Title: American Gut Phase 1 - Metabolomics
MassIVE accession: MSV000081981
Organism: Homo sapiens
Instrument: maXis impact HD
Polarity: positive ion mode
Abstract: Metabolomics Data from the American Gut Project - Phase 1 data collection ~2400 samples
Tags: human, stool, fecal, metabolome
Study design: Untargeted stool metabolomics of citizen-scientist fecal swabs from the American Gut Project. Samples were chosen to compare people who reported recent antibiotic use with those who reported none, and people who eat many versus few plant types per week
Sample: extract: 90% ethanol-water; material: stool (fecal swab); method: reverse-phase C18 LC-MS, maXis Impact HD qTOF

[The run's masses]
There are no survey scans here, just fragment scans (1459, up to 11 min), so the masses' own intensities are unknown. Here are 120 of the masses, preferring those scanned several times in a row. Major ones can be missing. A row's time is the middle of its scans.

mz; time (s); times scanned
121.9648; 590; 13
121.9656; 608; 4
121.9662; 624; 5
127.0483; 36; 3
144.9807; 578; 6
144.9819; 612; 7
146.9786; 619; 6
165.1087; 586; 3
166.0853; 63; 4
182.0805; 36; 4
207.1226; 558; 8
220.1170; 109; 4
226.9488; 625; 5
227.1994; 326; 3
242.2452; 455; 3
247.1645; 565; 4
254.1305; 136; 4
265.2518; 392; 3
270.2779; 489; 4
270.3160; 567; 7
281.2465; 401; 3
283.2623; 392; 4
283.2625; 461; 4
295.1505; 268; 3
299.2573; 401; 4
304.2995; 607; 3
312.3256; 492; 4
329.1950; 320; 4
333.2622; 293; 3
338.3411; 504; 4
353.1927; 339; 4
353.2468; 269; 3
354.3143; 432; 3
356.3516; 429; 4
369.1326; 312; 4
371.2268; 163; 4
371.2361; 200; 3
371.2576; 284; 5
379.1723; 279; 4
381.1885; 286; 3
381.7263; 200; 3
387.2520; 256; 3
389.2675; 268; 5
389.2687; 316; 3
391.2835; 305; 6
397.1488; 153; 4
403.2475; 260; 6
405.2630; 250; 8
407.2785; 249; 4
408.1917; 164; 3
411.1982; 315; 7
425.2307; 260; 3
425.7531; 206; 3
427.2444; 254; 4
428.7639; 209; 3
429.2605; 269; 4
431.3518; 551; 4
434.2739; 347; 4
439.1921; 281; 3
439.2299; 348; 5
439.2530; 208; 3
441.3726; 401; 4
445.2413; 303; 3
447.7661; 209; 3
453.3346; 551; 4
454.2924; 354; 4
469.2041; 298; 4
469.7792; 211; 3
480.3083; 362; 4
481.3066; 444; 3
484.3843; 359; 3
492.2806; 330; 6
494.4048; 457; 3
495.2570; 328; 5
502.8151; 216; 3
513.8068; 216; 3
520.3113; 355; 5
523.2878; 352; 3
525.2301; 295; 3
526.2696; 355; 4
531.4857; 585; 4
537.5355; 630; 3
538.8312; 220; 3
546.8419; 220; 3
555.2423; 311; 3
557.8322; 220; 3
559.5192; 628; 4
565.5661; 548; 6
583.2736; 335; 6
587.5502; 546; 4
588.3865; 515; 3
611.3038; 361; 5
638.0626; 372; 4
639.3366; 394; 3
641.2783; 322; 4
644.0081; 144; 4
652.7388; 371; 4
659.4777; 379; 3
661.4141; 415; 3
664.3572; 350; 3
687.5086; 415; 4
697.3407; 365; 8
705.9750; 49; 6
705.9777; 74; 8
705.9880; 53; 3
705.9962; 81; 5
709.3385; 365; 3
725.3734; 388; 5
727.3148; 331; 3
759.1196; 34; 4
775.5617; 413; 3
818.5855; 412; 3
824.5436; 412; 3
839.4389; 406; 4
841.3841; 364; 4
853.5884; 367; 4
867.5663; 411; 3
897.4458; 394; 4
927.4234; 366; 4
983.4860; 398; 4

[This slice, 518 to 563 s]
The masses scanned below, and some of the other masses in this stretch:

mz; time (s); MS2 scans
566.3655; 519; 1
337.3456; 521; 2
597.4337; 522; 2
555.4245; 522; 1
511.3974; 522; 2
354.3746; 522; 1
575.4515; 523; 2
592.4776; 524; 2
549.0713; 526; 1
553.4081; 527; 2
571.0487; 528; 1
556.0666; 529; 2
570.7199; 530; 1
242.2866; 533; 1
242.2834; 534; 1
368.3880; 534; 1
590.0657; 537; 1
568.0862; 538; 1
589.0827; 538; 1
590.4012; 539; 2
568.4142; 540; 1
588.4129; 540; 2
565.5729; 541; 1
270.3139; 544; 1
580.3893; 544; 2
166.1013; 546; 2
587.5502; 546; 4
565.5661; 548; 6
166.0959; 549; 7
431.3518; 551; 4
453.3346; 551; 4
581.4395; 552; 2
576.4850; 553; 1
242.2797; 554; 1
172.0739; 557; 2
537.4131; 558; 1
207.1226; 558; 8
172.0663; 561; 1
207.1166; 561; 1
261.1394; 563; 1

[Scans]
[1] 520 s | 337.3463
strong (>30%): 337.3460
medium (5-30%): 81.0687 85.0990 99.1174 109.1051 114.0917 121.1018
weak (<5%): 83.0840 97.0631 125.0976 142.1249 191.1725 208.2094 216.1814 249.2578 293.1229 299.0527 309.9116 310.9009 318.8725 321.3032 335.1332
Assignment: Best ion formula, uncertain: C23H45O+. This scan alone may not settle the call.

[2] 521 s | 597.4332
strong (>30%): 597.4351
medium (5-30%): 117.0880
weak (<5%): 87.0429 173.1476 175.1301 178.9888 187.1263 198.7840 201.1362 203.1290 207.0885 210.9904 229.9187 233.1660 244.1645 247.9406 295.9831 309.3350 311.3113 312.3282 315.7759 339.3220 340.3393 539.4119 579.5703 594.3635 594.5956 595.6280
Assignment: Best ion formula, uncertain: C32H62NaO8+. This ion alone may not settle the call.

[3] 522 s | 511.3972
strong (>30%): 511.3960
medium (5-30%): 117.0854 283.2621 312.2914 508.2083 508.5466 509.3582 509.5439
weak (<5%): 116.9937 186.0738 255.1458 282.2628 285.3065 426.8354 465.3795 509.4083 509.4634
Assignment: Best ion formula, uncertain: C28H56NaO6+. This scan alone may not settle the call.

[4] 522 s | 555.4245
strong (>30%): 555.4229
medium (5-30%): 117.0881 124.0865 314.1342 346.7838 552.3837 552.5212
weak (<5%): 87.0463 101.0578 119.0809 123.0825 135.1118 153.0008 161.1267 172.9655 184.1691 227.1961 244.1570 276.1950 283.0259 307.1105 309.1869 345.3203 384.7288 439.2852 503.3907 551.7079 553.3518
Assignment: Best ion formula, uncertain: C30H60NaO7+. This scan alone may not settle the call.

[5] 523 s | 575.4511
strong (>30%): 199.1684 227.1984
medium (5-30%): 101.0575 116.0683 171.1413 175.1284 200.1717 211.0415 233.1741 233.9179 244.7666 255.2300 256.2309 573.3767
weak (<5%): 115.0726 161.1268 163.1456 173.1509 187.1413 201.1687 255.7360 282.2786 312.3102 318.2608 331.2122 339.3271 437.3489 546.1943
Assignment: Best ion formula, uncertain: C32H63O8+. This scan alone may not settle the call.

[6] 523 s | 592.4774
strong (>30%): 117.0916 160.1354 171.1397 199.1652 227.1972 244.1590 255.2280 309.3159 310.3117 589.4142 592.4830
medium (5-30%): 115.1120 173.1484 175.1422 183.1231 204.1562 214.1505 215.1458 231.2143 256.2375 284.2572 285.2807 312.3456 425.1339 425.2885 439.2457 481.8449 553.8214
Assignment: By mass alone: 117.0916 C6H13O2+, 115.1120 C7H15O+. No formula scored well. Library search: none.

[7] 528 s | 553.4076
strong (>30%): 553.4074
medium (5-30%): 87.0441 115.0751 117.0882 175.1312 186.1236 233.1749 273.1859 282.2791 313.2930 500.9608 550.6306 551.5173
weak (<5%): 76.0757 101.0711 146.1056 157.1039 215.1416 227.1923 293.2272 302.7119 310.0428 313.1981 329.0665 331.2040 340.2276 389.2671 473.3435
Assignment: Best ion formula, uncertain: C30H58NaO7+. This scan alone may not settle the call.

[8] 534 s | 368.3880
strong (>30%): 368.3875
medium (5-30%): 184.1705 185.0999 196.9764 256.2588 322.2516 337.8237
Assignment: Composition C24H50NO+; not identified further. This scan alone may not settle the call.

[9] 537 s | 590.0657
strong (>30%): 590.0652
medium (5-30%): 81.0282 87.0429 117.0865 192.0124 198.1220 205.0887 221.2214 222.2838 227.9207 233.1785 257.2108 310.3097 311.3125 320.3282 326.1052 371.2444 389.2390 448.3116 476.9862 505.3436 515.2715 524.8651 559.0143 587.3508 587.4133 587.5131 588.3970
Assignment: Likely inorganic or metal-containing ion. This scan alone may not settle the call. (p = 0.74)

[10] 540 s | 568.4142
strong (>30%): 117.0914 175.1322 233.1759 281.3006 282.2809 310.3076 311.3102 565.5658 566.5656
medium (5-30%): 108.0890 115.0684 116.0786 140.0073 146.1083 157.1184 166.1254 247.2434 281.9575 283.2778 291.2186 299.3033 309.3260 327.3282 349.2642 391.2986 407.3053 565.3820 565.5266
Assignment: By mass alone: 117.0914 C6H13O2+. No formula scored well. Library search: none.

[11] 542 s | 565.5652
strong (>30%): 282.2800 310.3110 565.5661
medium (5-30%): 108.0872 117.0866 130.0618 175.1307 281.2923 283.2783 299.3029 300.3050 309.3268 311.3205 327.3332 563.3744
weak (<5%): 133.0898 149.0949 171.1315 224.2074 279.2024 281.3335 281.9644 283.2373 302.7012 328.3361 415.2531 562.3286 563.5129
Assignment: Best ion formula, uncertain: C36H73N2O2+. (p = 0.72).
Candidates for C36H72N2O2 [M+H]+, with the chance of each: N-[2-(hexadecanoylamino)ethyl]octadecanamide, CCCCCCCCCCCCCCCCCC(=O)NCCNC(=O)CCCCCCCCCCCCCCC, p=0.32; N-[4-(hexadecanoylamino)butyl]hexadecanamide, CCCCCCCCCCCCCCCC(=O)NCCCCNC(=O)CCCCCCCCCCCCCCC, p=0.09; not listed, p=0.59
Peaks: m/z 565.5661 C36H73N2O2+ (precursor); m/z 310.3110 C20H40NO+; m/z 309.3268 C20H41N2+; m/z 283.2373 C16H31N2O2+; m/z 282.2800 C18H36NO+; m/z 149.0949 C10H13O+

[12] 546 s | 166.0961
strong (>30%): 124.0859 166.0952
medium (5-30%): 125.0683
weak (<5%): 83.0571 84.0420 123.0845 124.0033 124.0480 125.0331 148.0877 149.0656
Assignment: Mass differences fit C2H2O to 124.0859. By mass alone: 124.0859 C6H10N3+. No formula scored well. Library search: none.

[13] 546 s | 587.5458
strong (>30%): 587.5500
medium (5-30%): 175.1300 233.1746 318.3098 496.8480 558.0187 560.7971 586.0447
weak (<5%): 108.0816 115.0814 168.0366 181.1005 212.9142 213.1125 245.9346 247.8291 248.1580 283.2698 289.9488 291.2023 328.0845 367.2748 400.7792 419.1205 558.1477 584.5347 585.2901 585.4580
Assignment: Best ion formula, uncertain: C36H72N2NaO2+. This ion alone may not settle the call.

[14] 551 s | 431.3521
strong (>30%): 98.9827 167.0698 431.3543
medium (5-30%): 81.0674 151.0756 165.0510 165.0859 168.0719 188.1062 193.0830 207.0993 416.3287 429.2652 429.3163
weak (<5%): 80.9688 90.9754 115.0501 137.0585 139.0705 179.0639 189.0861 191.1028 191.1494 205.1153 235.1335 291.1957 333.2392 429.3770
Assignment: Best ion formula, uncertain: C28H47O3+.

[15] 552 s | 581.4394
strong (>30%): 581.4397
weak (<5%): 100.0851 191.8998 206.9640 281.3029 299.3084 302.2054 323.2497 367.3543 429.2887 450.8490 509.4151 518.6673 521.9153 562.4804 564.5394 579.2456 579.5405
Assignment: Best ion formula, uncertain: C32H62NaO7+. This ion alone may not settle the call.

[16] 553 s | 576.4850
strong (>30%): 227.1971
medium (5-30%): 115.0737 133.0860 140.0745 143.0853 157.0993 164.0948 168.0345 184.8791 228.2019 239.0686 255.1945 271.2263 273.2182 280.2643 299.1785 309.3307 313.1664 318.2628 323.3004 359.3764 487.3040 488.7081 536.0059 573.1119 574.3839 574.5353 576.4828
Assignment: Best ion formula, uncertain: C32H66NO7+. This scan alone may not settle the call.

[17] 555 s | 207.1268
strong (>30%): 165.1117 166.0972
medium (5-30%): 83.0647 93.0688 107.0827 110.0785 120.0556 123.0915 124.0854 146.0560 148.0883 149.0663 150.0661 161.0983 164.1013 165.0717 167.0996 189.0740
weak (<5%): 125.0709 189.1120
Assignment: No formula scored well. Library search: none.

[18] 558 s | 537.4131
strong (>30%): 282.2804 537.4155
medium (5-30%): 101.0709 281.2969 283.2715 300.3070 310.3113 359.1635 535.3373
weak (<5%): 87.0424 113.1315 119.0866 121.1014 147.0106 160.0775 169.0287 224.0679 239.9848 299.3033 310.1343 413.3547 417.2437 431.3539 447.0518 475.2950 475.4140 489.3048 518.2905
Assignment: By mass alone: 121.1014 C9H13+, 113.1315 C8H17+, 101.0709 C4H9N2O+. No formula scored well. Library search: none.

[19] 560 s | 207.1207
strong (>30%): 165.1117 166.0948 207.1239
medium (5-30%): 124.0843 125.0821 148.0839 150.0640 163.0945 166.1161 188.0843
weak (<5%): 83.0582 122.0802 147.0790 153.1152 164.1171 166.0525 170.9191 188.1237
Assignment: No formula scored well. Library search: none.

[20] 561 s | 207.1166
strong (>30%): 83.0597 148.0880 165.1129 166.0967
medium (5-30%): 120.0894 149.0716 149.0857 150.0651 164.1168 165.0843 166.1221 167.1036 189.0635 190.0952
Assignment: No formula scored well. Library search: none.

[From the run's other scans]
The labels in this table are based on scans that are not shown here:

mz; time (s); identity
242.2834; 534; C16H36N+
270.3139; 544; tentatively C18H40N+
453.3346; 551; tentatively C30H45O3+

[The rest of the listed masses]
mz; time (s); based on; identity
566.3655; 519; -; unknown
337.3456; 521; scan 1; tentatively C23H45O+
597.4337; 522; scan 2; tentatively C32H62NaO8+
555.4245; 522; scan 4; tentatively C30H60NaO7+
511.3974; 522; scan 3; tentatively C28H56NaO6+
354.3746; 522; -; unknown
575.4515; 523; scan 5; tentatively C32H63O8+
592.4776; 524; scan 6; unknown
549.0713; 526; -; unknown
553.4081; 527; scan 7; tentatively C30H58NaO7+
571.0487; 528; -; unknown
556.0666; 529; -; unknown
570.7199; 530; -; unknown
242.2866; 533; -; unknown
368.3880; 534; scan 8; probably C24H50NO+
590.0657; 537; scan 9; probably an inorganic or metal-containing ion
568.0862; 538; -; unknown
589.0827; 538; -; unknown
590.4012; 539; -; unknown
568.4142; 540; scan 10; unknown
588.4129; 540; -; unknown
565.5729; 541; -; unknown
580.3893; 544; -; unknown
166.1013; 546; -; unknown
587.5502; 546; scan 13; tentatively C36H72N2NaO2+
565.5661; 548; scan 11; tentatively C36H73N2O2+
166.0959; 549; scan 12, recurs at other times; unknown (perhaps background, or a peak's tail)
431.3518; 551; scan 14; tentatively C28H47O3+
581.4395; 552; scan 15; tentatively C32H62NaO7+
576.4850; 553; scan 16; tentatively C32H66NO7+
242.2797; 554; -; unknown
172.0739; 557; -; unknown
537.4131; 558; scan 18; unknown
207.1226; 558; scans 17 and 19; unknown
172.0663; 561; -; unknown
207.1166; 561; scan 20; unknown
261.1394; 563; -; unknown